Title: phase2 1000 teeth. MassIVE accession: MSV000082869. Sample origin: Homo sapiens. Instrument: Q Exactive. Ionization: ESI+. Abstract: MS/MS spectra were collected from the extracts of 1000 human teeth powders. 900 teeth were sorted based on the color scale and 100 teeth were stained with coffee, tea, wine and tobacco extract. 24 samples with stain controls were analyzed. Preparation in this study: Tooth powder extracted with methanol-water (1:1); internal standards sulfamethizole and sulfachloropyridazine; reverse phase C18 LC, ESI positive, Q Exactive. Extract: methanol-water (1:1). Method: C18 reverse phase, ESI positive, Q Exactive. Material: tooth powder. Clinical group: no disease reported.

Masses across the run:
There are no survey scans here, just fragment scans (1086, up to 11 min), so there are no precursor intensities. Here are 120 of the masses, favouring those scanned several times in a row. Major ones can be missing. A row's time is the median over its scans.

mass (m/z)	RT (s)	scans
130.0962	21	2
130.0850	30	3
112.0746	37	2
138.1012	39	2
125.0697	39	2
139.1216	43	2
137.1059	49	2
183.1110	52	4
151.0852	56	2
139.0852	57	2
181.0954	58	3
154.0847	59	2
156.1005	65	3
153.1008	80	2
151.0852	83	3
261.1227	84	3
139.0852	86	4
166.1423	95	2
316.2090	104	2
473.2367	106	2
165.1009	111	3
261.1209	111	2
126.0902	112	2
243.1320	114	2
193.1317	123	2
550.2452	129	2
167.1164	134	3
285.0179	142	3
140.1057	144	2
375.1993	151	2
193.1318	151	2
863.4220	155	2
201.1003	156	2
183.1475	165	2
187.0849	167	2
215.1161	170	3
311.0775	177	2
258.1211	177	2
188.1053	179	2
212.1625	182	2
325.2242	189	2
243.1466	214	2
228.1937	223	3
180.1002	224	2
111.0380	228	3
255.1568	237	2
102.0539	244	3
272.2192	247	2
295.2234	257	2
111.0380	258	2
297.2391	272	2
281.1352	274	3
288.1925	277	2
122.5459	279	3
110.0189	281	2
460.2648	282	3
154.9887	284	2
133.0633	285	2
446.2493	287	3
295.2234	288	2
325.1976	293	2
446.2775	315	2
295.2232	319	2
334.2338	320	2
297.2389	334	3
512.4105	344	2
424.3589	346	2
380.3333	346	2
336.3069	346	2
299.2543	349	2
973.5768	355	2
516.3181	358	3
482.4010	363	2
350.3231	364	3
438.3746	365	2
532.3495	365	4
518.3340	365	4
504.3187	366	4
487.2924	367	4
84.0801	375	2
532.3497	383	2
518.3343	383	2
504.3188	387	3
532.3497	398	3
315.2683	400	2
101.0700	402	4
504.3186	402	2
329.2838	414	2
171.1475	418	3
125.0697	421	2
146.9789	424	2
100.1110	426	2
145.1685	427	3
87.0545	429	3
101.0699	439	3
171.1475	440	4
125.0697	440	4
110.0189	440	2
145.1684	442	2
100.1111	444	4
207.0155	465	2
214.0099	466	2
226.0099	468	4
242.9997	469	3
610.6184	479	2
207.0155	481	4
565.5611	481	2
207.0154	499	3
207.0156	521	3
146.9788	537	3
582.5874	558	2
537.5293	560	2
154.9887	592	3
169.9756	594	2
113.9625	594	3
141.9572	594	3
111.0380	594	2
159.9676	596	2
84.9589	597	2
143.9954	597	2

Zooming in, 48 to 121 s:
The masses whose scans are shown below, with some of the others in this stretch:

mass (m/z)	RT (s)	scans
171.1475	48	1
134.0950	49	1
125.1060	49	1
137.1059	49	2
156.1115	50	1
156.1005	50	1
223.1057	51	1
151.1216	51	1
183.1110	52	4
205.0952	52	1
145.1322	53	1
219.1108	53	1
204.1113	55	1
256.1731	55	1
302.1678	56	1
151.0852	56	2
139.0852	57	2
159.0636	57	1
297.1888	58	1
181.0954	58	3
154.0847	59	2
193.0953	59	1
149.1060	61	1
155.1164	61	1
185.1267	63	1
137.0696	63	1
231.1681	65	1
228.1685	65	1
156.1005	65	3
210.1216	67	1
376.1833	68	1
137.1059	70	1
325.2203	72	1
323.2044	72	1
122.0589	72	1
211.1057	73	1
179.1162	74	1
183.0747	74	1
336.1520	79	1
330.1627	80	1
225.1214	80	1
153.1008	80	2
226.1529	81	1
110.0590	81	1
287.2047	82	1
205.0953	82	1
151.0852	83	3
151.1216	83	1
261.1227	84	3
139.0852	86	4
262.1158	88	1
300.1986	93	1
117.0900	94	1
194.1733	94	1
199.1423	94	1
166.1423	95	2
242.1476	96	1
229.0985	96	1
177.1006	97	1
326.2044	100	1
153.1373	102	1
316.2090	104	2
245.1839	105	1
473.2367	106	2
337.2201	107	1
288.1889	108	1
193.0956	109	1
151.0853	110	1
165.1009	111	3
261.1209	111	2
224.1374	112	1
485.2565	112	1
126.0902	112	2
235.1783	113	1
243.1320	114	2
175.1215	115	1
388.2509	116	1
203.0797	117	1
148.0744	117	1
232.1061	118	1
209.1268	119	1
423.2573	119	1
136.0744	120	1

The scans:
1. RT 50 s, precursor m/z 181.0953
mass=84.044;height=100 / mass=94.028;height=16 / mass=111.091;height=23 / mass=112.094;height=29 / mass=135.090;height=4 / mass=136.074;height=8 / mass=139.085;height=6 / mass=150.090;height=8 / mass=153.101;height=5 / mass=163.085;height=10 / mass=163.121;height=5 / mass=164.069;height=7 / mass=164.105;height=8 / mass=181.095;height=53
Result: Composition C9H13N2O2+; not identified further. Estimated probability 0.93.
Peak assignments:
  181.095 = C9H13N2O2+ (precursor)
  164.069 = C9H10NO2+ (NH3 lost)
  163.085 = C9H11N2O+ (H2O lost)
  153.101 = C8H13N2O+ (CO lost)
  139.085 = C7H11N2O+ (C2H2O lost)
  136.074 = C8H10NO+ (CH3NO lost)
  135.090 = C8H11N2+ (CH2O2 lost)
  111.091 = C6H11N2+ (C3H2O2 lost)
  94.028 = C5H4NO+ (C4H9NO lost)
  84.044 = C4H6NO+ (C5H7NO lost)

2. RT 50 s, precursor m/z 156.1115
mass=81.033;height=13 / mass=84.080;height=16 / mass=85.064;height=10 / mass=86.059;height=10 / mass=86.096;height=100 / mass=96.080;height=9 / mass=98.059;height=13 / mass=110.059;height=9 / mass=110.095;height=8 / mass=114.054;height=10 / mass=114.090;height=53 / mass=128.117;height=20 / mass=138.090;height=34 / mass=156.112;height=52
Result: C7H14N3O+; most likely C7H13N3O as [M+H]+. No structure assigned. Estimated probability 0.95.
Chance of each structure for C7H13N3O [M+H]+:
  0.23 2-amino-4-(2-methylpropyl)-1,4-dihydroimidazol-5-one, CC(C)CC1N=C(N)NC1=O
  0.08 2-amino-4-butyl-1,4-dihydroimidazol-5-one, CCCCC1N=C(N)NC1=O
  0.04 4-imino-5-(2-methylpropyl)imidazolidin-2-one, CC(C)CC1NC(=O)NC1=N
  0.65 none of these
Peak assignments:
  156.112 = C7H14N3O+ (precursor)
  128.117 = C6H14N3+ (CO lost)
  114.090 = C6H12NO+ (CH2N2 lost)
  110.059 = C6H8NO+ (CH6N2 lost)
  98.059 = C5H8NO+ (C2H6N2 lost)
  96.080 = C6H10N+ (CH4N2O lost)
  86.096 = C5H12N+ (C2H2N2O lost)
  86.059 = C4H8NO+ (C3H6N2 lost)
  85.064 = C5H9O+ (C2H5N3 lost)
  84.080 = C5H10N+ (C2H4N2O lost)
  81.033 = C5H5O+ (C2H9N3 lost)

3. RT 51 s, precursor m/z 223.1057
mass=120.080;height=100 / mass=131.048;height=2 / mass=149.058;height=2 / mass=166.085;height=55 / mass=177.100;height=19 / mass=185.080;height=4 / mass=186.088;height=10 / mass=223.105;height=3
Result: C11H14N2O3, seen as [M+H]+. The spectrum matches Glycyl-L-phenylalanine, NCC(=O)NC(Cc1ccccc1)C(=O)O (MSI level 2). Compound class: Organic acids and derivatives > Carboxylic acids and derivatives.
Peak assignments:
  223.105 = C11H15N2O3+ (precursor)
  177.100 = C10H13N2O+ (CH2O2 lost)
  166.085 = C9H12NO2+ (piece *NC(Cc1ccccc1)C(=O)O)
  149.058 = C9H9O2+ (piece *C(Cc1ccccc1)C(=O)O)
  131.048 = C9H7O+ (C2H8N2O2 lost)
  120.080 = C8H10N+ phenylalanine immonium

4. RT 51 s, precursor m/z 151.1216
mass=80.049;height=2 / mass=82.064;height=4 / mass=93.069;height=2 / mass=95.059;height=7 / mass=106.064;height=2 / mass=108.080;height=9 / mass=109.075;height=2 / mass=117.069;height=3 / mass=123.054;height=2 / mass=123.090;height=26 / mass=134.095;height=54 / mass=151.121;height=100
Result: C9H15N2+; most likely C9H14N2 as [M+H]+. No structure assigned. Estimated probability 0.72.
Peak assignments:
  151.121 = C9H15N2+ (precursor)
  134.095 = C9H12N+ (NH3 lost)
  123.090 = C7H11N2+ (C2H4 lost)
  109.075 = C6H9N2+ (C3H6 lost)
  108.080 = C7H10N+ (C2H5N lost)
  106.064 = C7H8N+ (C2H7N lost)
  95.059 = C5H7N2+ (C4H8 lost)
  93.069 = C7H9+ (C2H6N2 lost)
  82.064 = C5H8N+ (C4H7N lost)

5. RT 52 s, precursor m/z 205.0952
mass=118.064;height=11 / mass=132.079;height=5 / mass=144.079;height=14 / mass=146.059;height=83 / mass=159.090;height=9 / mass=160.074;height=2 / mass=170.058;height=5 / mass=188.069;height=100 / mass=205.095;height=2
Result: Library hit: Tryptophan; C11H12N2O2; [M+H]+; NC(Cc1c[nH]c2ccccc12)C(=O)O. Could also be O=C(O)CNCc1c[nH]c2ccccc12. (Indoles and derivatives).
Peak assignments:
  205.095 = C11H13N2O2+ (precursor)
  188.069 = C11H10NO2+ (NH3 lost)
  170.058 = C11H8NO+ (H2O + NH3 lost)
  160.074 = C10H10NO+ (CH3NO lost)
  159.090 = C10H11N2+ (CH2O2 lost)
  146.059 = C9H8NO+ (C2H5NO lost)
  144.079 = C10H10N+ (CH3NO2 lost)
  132.079 = C9H10N+ (C2H3NO2 lost)
  118.064 = C8H8N+ (C3H5NO2 lost)

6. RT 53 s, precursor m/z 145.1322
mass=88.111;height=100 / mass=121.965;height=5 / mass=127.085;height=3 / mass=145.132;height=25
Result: C7H17N2O+; most likely C7H16N2O as [M+H]+. No structure assigned. Estimated probability 0.97. Likely class: Carboxylic acids and derivatives.
Chance of each structure for C7H16N2O [M+H]+:
  0.04 2-amino-N-(3-methylbutyl)acetamide, CC(C)CCNC(=O)CN (in silico)
  0.04 2-amino-N-(2-methylbutyl)acetamide, CCC(C)CNC(=O)CN (in silico)
  0.03 2-amino-N-pentylacetamide, CCCCCNC(=O)CN (in silico)
  0.89 none of these
Peak assignments:
  145.132 = C7H17N2O+ (precursor)
  88.111 = C5H14N+ (C2H3NO lost)

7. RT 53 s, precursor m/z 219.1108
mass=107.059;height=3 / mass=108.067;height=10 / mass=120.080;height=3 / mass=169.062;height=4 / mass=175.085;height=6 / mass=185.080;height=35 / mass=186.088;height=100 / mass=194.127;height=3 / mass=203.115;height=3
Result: Tentative composition C12H15N2O2+. Some main peaks are unassigned, so the spectrum may be mixed.

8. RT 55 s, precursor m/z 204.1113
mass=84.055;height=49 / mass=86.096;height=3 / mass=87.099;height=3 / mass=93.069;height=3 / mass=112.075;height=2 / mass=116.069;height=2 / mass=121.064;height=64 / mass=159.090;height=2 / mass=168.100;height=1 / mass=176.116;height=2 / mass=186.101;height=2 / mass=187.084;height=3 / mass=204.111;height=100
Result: C11H14N3O+; most likely C11H13N3O as [M+H]+. No structure assigned. Estimated probability 0.77.
Peak assignments:
  204.111 = C11H14N3O+ (precursor)
  187.084 = C11H11N2O+ (NH3 lost)
  121.064 = C8H9O+ (C3H5N3 lost)
  93.069 = C7H9+
  84.055 = C3H6N3+

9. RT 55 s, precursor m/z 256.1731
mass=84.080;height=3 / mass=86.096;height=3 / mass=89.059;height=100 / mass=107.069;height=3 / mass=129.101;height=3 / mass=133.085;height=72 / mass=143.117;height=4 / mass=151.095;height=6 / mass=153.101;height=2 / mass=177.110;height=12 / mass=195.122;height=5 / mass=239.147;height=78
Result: pentaethylene glycol, OCCOCCOCCOCCOCCO; C10H22O6, [M+NH4]+. No standard was run. Estimated probability 0.91. Likely class: Organooxygen compounds.
Chance of each structure for C10H22O6 [M+NH4]+:
  0.91 pentaethylene glycol, OCCOCCOCCOCCOCCO
  0.09 none of these
Peak assignments:
  239.147 = C10H23O6+ (NH3 lost)
  177.110 = C8H17O4+ (piece *CCOCCOCCOCCO)
  151.095 = C6H15O4+ (piece *OCCOCCOCCO)
  133.085 = C6H13O3+ (piece *CCOCCOCCO)
  89.059 = C4H9O2+ (piece *CCOCCO)

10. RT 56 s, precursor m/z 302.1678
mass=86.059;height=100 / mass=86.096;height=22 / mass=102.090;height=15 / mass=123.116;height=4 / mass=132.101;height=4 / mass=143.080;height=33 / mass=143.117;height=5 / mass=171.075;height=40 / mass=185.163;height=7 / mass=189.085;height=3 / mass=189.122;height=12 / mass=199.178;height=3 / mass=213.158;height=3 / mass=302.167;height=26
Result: C13H24N3O5+; most likely C13H23N3O5 as [M+H]+. No structure assigned. Estimated probability 0.99. Likely class: Carboxylic acids and derivatives.
Chance of each structure for C13H23N3O5 [M+H]+:
  0.10 CC(C)CC(NC(=O)CNC(=O)C1CC(O)CN1)C(=O)O (in silico)
  0.06 CCC(C)C(NC(=O)CNC(=O)C1CC(O)CN1)C(=O)O (in silico)
  0.84 none of these
Peak assignments:
  302.167 = C13H24N3O5+ (precursor)
  189.122 = C8H17N2O3+
  185.163 = C10H21N2O+
  171.075 = C7H11N2O3+
  143.117 = C7H15N2O+
  143.080 = C6H11N2O2+
  102.090 = C5H12NO+
  86.096 = C5H12N+
  86.059 = C4H8NO+

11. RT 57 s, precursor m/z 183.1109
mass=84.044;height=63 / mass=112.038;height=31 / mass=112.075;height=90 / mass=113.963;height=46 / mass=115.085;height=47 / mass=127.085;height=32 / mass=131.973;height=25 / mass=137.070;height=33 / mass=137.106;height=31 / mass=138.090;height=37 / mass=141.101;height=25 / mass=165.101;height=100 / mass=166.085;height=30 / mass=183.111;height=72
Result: Composition C9H15N2O2+; not identified further. Estimated probability 0.97.
Peak assignments:
  183.111 = C9H15N2O2+ (precursor)
  166.085 = C9H12NO2+ (NH3 lost)
  165.101 = C9H13N2O+ (H2O lost)
  141.101 = C7H13N2O+ (C2H2O lost)
  138.090 = C8H12NO+ (CH3NO lost)
  137.106 = C8H13N2+ (CH2O2 lost)
  137.070 = C7H9N2O+ (C2H6O lost)
  127.085 = C6H11N2O+ (C3H4O lost)
  115.085 = C5H11N2O+ (C4H4O lost)
  112.075 = C6H10NO+ (C3H5NO lost)
  112.038 = C5H6NO2+ (C4H9N lost)
  84.044 = C4H6NO+ (C5H9NO lost)

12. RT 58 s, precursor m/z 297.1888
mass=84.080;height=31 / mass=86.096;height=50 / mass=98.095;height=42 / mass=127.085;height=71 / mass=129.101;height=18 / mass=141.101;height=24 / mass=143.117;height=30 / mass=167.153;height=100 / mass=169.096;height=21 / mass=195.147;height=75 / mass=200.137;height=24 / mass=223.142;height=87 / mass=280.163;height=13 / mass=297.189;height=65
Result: C14H25N4O3+; most likely C14H24N4O3 as [M+H]+. No structure assigned. Estimated probability 0.92. Likely class: Carboxylic acids and derivatives.
Peak assignments:
  297.189 = C14H25N4O3+ (precursor)
  280.163 = C14H22N3O3+ (NH3 lost)
  223.142 = C12H19N2O2+ (C2H6N2O lost)
  200.137 = C9H18N3O2+ (C5H7NO lost)
  195.147 = C11H19N2O+
  169.096 = C8H13N2O2+
  167.153 = C10H19N2+
  143.117 = C7H15N2O+
  141.101 = C7H13N2O+
  129.101 = C6H13N2O+
  127.085 = C6H11N2O+
  98.095 = C6H12N+
  86.096 = C5H12N+
  84.080 = C5H10N+

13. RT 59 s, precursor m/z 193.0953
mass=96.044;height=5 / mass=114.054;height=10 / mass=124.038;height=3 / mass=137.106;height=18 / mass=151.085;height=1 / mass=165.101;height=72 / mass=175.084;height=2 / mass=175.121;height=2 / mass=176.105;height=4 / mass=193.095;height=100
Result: Composition C10H13N2O2+; not identified further. Estimated probability 0.98.
Peak assignments:
  193.095 = C10H13N2O2+ (precursor)
  165.101 = C9H13N2O+ (CO lost)
  137.106 = C8H13N2+ (C2O2 lost)
  114.054 = C5H8NO2+ (C5H5N lost)
  96.044 = C5H6NO+ (C5H7NO lost)

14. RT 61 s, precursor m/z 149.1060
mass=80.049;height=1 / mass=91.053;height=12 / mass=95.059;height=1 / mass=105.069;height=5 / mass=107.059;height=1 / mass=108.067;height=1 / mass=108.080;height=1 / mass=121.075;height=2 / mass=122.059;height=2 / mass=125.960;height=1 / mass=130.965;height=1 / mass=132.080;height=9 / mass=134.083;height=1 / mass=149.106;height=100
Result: Composition C9H13N2+; not identified further. Estimated probability 0.99.
Peak assignments:
  149.106 = C9H13N2+ (precursor)
  132.080 = C9H10N+ (NH3 lost)
  121.075 = C7H9N2+ (C2H4 lost)
  108.080 = C7H10N+ (C2H3N lost)
  107.059 = C6H7N2+ (C3H6 lost)
  105.069 = C8H9+ (CH4N2 lost)
  95.059 = C5H7N2+ (C4H6 lost)
  91.053 = C7H7+ (C2H6N2 lost)
  80.049 = C5H6N+ (C4H7N lost)

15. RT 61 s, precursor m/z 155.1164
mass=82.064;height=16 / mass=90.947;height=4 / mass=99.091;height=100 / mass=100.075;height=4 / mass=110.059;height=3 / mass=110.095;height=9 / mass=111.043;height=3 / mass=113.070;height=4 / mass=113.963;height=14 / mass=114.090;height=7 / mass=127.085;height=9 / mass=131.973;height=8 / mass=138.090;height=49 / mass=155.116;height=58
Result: Composition C8H15N2O+; not identified further. Estimated probability 0.99.
Peak assignments:
  155.116 = C8H15N2O+ (precursor)
  138.090 = C8H12NO+ (NH3 lost)
  127.085 = C6H11N2O+ (C2H4 lost)
  114.090 = C6H12NO+ (C2H3N lost)
  113.070 = C5H9N2O+ (C3H6 lost)
  110.095 = C7H12N+ (CH3NO lost)
  99.091 = C5H11N2+ (C3H4O lost)
  82.064 = C5H8N+ (C3H7NO lost)

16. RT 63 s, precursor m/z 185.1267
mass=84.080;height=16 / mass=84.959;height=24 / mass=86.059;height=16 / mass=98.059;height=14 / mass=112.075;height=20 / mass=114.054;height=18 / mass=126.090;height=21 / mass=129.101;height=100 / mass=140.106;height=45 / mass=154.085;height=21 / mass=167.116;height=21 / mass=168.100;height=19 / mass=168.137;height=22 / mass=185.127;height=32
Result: Composition C9H17N2O2+; not identified further. Estimated probability 0.98.
Peak assignments:
  185.127 = C9H17N2O2+ (precursor)
  168.100 = C9H14NO2+ (NH3 lost)
  167.116 = C9H15N2O+ (H2O lost)
  154.085 = C8H12NO2+ (CH5N lost)
  140.106 = C8H14NO+ (CH3NO lost)
  129.101 = C6H13N2O+ (C3H4O lost)
  126.090 = C7H12NO+ (C2H5NO lost)
  114.054 = C5H8NO2+ (C4H9N lost)
  112.075 = C6H10NO+ (C3H7NO lost)
  98.059 = C5H8NO+ (C4H9NO lost)
  86.059 = C4H8NO+ (C5H9NO lost)
  84.080 = C5H10N+

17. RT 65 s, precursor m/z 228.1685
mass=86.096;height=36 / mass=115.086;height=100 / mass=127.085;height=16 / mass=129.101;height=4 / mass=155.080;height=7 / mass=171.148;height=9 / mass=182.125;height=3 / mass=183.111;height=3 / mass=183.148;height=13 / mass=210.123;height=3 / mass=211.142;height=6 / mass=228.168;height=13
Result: C11H22N3O2+; most likely C11H21N3O2 as [M+H]+. No structure assigned. Estimated probability 0.75.
Peak assignments:
  228.168 = C11H22N3O2+ (precursor)
  211.142 = C11H19N2O2+ (NH3 lost)
  183.148 = C10H19N2O+ (CH3NO lost)
  171.148 = C9H19N2O+ (C2H3NO lost)
  155.080 = C7H11N2O2+ (C4H11N lost)
  129.101 = C6H13N2O+ (C5H9NO lost)
  127.085 = C6H11N2O+
  115.086 = C5H11N2O+
  86.096 = C5H12N+

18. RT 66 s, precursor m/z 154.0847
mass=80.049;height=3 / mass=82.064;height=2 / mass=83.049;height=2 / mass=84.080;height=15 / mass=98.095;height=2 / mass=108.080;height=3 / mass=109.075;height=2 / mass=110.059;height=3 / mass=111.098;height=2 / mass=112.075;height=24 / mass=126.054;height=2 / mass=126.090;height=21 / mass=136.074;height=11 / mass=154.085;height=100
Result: Composition C8H12NO2+; not identified further. Estimated probability 0.98.
Peak assignments:
  154.085 = C8H12NO2+ (precursor)
  136.074 = C8H10NO+ (H2O lost)
  126.090 = C7H12NO+ (CO lost)
  126.054 = C6H8NO2+ (C2H4 lost)
  112.075 = C6H10NO+ (C2H2O lost)
  110.059 = C6H8NO+ (C2H4O lost)
  108.080 = C7H10N+ (CH2O2 lost)
  98.095 = C6H12N+ (C2O2 lost)
  84.080 = C5H10N+ (C3H2O2 lost)
  83.049 = C5H7O+ (C3H5NO lost)
  82.064 = C5H8N+ (C3H4O2 lost)
  80.049 = C5H6N+ (C3H6O2 lost)

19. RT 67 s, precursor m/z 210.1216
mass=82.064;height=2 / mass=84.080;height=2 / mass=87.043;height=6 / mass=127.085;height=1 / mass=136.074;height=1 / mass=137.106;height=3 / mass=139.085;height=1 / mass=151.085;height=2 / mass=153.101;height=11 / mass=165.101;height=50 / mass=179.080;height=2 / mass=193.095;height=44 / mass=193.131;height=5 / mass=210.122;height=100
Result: Composition C10H16N3O2+; not identified further. Estimated probability 0.99.
Peak assignments:
  210.122 = C10H16N3O2+ (precursor)
  193.095 = C10H13N2O2+ (NH3 lost)
  179.080 = C9H11N2O2+ (CH5N lost)
  165.101 = C9H13N2O+ (CH3NO lost)
  153.101 = C8H13N2O+ (C2H3NO lost)
  151.085 = C8H11N2O+ (C2H5NO lost)
  137.106 = C8H13N2+ (C2H3NO2 lost)
  87.043 = C4H7O2+

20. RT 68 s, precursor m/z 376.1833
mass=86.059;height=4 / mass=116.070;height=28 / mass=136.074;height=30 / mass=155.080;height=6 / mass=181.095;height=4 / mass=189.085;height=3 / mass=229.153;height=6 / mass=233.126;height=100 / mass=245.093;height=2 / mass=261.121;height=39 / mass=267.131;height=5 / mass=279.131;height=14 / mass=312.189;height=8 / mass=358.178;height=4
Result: Likely Pro-Tyr-Pro, O=C(NC(Cc1ccc(O)cc1)C(=O)N1CCCC1C(=O)O)C1CCCN1 or a close isomer (C19H25N3O5, [M+H]+). Estimated probability 0.72.
Peak assignments:
  279.131 = C14H19N2O4+ (C5H7NO lost)
  267.131 = C13H19N2O4+
  261.121 = C14H17N2O3+
  233.126 = C13H17N2O2+
  229.153 = C11H21N2O3+
  181.095 = C9H13N2O2+
  155.080 = C7H11N2O2+
  136.074 = C8H10NO+
  116.070 = C5H10NO2+
  86.059 = C4H8NO+

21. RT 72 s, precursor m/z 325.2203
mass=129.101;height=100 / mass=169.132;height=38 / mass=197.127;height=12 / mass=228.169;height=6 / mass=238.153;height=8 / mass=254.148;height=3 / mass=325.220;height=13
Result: C16H29N4O3+; most likely C16H28N4O3 as [M+H]+. No structure assigned. Estimated probability 0.97. Likely class: Carboxylic acids and derivatives.
Chance of each structure for C16H28N4O3 [M+H]+:
  0.15 CC(C)C(NC(=O)C1CCCN1)C(=O)NCC(=O)N1CCCC1 (in silico)
  0.85 none of these
Peak assignments:
  325.220 = C16H29N4O3+ (precursor)
  238.153 = C12H20N3O2+ (C4H9NO lost)
  228.169 = C11H22N3O2+ (C5H7NO lost)
  197.127 = C10H17N2O2+
  169.132 = C9H17N2O+
  129.101 = C6H13N2O+

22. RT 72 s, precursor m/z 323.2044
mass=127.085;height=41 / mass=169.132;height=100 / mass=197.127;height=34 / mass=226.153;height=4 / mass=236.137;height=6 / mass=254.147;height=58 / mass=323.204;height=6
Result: Tentative composition C16H27N4O3+. Estimated probability 0.83.
Peak assignments:
  323.204 = C16H27N4O3+ (precursor)
  254.147 = C12H20N3O3+ (C4H7N lost)
  236.137 = C12H18N3O2+ (C4H9NO lost)
  226.153 = C11H20N3O2+ (C5H7NO lost)
  197.127 = C10H17N2O2+
  169.132 = C9H17N2O+
  127.085 = C6H11N2O+

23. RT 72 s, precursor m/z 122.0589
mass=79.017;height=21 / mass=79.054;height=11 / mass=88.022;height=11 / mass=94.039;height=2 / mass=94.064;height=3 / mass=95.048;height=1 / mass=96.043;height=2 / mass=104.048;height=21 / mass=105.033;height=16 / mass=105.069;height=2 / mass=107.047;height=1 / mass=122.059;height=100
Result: Composition C7H8NO+; not identified further. Estimated probability 1.00.
Peak assignments:
  122.059 = C7H8NO+ (precursor)
  105.033 = C7H5O+ (NH3 lost)
  104.048 = C7H6N+ (H2O lost)
  96.043 = C5H6NO+ (C2H2 lost)
  95.048 = C6H7O+ (HCN lost)
  94.064 = C6H8N+ (CO lost)
  79.054 = C6H7+ (HNCO lost)
  79.017 = C5H3O+ (C2H5N lost)

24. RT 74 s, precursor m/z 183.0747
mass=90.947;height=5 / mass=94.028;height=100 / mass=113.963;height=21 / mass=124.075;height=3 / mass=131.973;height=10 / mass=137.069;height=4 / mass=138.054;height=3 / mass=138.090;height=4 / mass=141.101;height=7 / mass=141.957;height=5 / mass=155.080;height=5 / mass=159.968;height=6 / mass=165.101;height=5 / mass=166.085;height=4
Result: C8H11N2O3+; most likely C8H10N2O3 as [M+H]+. No structure assigned. Estimated probability 0.90. Likely class: Carboxylic acids and derivatives.
Chance of each structure for C8H10N2O3 [M+H]+:
  0.14 2-(1H-pyrrole-2-carbonylamino)propanoic acid, CC(NC(=O)c1ccc[nH]1)C(=O)O
  0.86 none of these
Peak assignments:
  155.080 = C7H11N2O2+ (CO lost)
  94.028 = C5H4NO+ (C3H7NO2 lost)

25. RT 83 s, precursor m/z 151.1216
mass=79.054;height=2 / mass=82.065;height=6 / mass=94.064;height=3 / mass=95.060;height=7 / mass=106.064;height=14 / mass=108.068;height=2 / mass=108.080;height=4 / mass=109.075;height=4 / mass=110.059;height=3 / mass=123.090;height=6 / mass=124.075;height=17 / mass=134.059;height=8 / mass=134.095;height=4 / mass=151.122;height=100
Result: C9H15N2+; most likely C9H14N2 as [M+H]+. No structure assigned. Estimated probability 0.82.
Peak assignments:
  151.122 = C9H15N2+ (precursor)
  134.095 = C9H12N+ (NH3 lost)
  123.090 = C7H11N2+ (C2H4 lost)
  109.075 = C6H9N2+ (C3H6 lost)
  108.080 = C7H10N+ (C2H5N lost)
  106.064 = C7H8N+ (C2H7N lost)
  95.060 = C5H7N2+ (C4H8 lost)
  94.064 = C6H8N+ (C3H7N lost)
  82.065 = C5H8N+ (C4H7N lost)
  79.054 = C6H7+ (C3H8N2 lost)

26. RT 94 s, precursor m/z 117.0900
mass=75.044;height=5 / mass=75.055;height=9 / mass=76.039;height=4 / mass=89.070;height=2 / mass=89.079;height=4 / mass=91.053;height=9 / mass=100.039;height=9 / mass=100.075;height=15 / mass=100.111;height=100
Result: Tentative composition C6H13O2+. This scan alone may not settle the call. Some main peaks are unassigned, so the spectrum may be mixed.

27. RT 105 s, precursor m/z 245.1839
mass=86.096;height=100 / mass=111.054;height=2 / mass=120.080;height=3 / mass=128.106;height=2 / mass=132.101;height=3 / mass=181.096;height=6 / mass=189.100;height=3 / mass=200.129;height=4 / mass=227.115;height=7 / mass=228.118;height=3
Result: C12H25N2O3+; most likely C12H24N2O3 as [M+H]+. No structure assigned. Estimated probability 0.96. Likely class: Carboxylic acids and derivatives.
Peak assignments:
  86.096 = C5H12N+

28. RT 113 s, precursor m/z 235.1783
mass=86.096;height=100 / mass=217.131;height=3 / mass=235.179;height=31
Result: C14H23N2O+; most likely C14H22N2O as [M+H]+. No structure assigned. Estimated probability 0.98. Likely class: Benzene and substituted derivatives.
Peak assignments:
  235.179 = C14H23N2O+ (precursor)
  86.096 = C5H12N+

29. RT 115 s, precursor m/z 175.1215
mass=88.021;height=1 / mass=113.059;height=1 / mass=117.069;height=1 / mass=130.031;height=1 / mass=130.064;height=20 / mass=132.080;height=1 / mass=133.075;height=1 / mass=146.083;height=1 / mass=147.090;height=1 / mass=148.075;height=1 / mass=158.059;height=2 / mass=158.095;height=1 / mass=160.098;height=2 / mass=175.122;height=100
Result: C11H15N2+; most likely C11H14N2 as [M+H]+. No structure assigned. Estimated probability 0.78.
Chance of each structure for C11H14N2 [M+H]+:
  0.14 Gramine, CN(C)Cc1c[nH]c2ccccc12
  0.86 none of these
Peak assignments:
  175.122 = C11H15N2+ (precursor)
  160.098 = C10H12N2+•
  158.095 = C11H12N+ (NH3 lost)
  147.090 = C9H11N2+ (C2H4 lost)
  133.075 = C8H9N2+ (C3H6 lost)
  130.064 = C9H8N+ (C2H7N lost)

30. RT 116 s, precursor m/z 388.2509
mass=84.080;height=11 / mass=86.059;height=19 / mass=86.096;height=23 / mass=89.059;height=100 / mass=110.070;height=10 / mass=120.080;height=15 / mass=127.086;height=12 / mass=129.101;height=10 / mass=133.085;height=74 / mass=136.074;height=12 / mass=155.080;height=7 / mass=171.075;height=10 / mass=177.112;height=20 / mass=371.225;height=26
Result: Composition C16H38NO9+; not identified further. Estimated probability 0.99. Likely class: Organooxygen compounds.
Peak assignments:
  371.225 = C16H35O9+ (NH3 lost)
  177.112 = C8H17O4+
  133.085 = C6H13O3+
  89.059 = C4H9O2+

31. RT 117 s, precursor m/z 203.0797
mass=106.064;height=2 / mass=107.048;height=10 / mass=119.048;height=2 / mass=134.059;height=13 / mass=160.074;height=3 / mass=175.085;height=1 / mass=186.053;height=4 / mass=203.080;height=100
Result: Composition C11H11N2O2+; not identified further. Estimated probability 1.00.
Peak assignments:
  203.080 = C11H11N2O2+ (precursor)
  186.053 = C11H8NO2+ (NH3 lost)
  175.085 = C10H11N2O+ (CO lost)
  160.074 = C10H10NO+ (HNCO lost)
  134.059 = C8H8NO+ (C3H3NO lost)
  119.048 = C8H7O+ (C3H4N2O lost)
  107.048 = C7H7O+ (C4H4N2O lost)
  106.064 = C7H8N+ (C4H3NO2 lost)

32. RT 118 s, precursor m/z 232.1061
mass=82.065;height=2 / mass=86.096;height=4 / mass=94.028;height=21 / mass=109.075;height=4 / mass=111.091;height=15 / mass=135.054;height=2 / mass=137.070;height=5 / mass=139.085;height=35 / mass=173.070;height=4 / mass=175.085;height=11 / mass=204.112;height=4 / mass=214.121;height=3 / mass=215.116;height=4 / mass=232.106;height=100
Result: C12H14N3O2+; most likely C12H13N3O2 as [M+H]+. No structure assigned. Estimated probability 0.93.
Peak assignments:
  232.106 = C12H14N3O2+ (precursor)
  204.112 = C11H14N3O+ (CO lost)
  175.085 = C10H11N2O+ (C2H3NO lost)
  173.070 = C10H9N2O+ (C2H5NO lost)
  139.085 = C7H11N2O+ (C5H3NO lost)
  137.070 = C7H9N2O+ (C5H5NO lost)
  135.054 = C7H7N2O+ (C5H7NO lost)
  111.091 = C6H11N2+
  109.075 = C6H9N2+
  94.028 = C5H4NO+
  82.065 = C5H8N+

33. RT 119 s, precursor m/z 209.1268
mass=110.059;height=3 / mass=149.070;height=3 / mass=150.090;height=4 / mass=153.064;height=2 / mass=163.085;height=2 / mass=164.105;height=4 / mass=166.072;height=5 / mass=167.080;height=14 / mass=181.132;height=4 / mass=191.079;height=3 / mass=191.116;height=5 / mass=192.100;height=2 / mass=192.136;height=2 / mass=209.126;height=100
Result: Composition C11H17N2O2+; not identified further. Estimated probability 0.91.
Peak assignments:
  209.126 = C11H17N2O2+ (precursor)
  192.100 = C11H14NO2+ (NH3 lost)
  191.116 = C11H15N2O+ (H2O lost)
  181.132 = C10H17N2O+ (CO lost)
  167.080 = C8H11N2O2+ (C3H6 lost)
  166.072 = C8H10N2O2+•
  164.105 = C10H14NO+ (CH3NO lost)
  163.085 = C9H11N2O+ (C2H6O lost)
  153.064 = C7H9N2O2+ (C4H8 lost)
  150.090 = C9H12NO+ (C2H5NO lost)
  149.070 = C8H9N2O+ (C3H8O lost)
  110.059 = C6H8NO+ (C5H9NO lost)

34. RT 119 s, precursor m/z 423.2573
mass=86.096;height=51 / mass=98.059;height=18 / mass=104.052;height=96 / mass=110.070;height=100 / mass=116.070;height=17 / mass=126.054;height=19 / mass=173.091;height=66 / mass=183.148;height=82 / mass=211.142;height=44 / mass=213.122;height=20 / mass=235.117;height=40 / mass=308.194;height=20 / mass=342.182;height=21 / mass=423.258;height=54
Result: C21H35N4O5+; most likely C21H34N4O5 as [M+H]+. No structure assigned. Estimated probability 0.83. Likely class: Polypeptides.
Chance of each structure for C21H34N4O5 [M+H]+:
  0.10 CC(C)CC(NC(=O)C1CCCN1C(=O)C1CCCN1)C(=O)N1CCCC1C(=O)O
  0.07 CCC(C)C(NC(=O)C1CCCN1C(=O)C1CCCN1)C(=O)N1CCCC1C(=O)O (in silico)
  0.83 none of these
Peak assignments:
  423.258 = C21H35N4O5+ (precursor)
  308.194 = C16H26N3O3+
  235.117 = C11H15N4O2+
  213.122 = C10H17N2O3+
  211.142 = C11H19N2O2+
  183.148 = C10H19N2O+
  173.091 = C7H13N2O3+
  126.054 = C6H8NO2+
  116.070 = C5H10NO2+
  110.070 = C5H8N3+
  98.059 = C5H8NO+
  86.096 = C5H12N+

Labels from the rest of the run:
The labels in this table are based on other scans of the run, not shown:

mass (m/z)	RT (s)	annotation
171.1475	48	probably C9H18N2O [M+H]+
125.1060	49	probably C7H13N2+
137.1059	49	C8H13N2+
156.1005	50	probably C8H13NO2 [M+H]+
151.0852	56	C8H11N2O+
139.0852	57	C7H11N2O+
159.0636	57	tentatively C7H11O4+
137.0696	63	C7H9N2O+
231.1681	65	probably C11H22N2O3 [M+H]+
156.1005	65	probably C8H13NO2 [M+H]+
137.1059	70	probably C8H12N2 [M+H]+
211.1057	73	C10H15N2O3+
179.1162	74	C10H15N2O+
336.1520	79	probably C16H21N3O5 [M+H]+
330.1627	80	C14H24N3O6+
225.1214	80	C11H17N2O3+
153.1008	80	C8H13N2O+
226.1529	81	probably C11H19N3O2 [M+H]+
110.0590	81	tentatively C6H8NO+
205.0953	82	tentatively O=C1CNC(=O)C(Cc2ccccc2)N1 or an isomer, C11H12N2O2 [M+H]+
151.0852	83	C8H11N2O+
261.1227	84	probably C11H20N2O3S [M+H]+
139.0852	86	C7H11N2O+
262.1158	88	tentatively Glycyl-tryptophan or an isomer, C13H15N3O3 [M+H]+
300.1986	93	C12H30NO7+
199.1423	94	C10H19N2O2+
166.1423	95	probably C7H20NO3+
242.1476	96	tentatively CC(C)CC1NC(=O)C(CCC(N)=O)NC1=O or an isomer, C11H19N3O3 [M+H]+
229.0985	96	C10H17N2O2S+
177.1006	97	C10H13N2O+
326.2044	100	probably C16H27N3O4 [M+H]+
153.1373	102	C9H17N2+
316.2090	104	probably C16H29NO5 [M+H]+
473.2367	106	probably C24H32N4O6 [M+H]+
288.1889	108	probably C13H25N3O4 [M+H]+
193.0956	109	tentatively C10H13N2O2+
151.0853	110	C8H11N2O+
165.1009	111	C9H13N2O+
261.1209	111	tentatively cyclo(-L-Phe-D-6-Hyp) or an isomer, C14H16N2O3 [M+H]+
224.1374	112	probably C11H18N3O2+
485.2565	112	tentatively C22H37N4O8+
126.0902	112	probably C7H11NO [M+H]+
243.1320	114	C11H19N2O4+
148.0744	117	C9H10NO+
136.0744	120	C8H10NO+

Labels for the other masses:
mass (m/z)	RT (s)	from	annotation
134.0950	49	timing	probably [M+H-NH3]+ of the molecule that gives 151.1216 (C9H14N2)
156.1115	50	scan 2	probably C7H13N3O [M+H]+
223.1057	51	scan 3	putatively Glycyl-L-phenylalanine, C11H14N2O3 [M+H]+
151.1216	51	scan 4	probably C9H14N2 [M+H]+
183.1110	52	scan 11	C9H15N2O2+
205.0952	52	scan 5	putatively Tryptophan or an isomer, C11H12N2O2 [M+H]+
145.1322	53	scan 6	probably C7H16N2O [M+H]+
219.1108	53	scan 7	tentatively C12H15N2O2+ (the spectrum may be mixed)
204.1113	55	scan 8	probably C11H13N3O [M+H]+
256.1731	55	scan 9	pentaethylene glycol, C10H22O6 [M+NH4]+, usually a lab contaminant
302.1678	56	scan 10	probably C13H23N3O5 [M+H]+
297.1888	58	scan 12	probably C14H24N4O3 [M+H]+
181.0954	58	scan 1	C9H13N2O2+
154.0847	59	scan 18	C8H12NO2+
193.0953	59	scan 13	C10H13N2O2+
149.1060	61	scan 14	C9H13N2+
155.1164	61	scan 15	C8H15N2O+
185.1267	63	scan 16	C9H17N2O2+
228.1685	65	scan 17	probably C11H21N3O2 [M+H]+
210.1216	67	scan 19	C10H16N3O2+
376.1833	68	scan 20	likely Pro-Tyr-Pro or an isomer, C19H25N3O5 [M+H]+
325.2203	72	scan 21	probably C16H28N4O3 [M+H]+
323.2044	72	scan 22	tentatively C16H27N4O3+
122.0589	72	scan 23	C7H8NO+
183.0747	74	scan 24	probably C8H10N2O3 [M+H]+
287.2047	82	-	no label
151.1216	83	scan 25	probably C9H14N2 [M+H]+
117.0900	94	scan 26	tentatively C6H13O2+ (the spectrum may be mixed)
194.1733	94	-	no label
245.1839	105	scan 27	probably C12H24N2O3 [M+H]+
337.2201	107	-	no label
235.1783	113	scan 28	probably C14H22N2O [M+H]+
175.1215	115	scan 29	probably C11H14N2 [M+H]+
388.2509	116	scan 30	C16H38NO9+
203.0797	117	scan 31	C11H11N2O2+
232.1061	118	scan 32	probably C12H13N3O2 [M+H]+
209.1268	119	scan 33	C11H17N2O2+
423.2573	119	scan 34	probably C21H34N4O5 [M+H]+

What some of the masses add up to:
- At 51 s, 2 masses probably come from one molecule, C9H14N2: 151.1216 [M+H]+ and 134.0950 [M+H-NH3]+.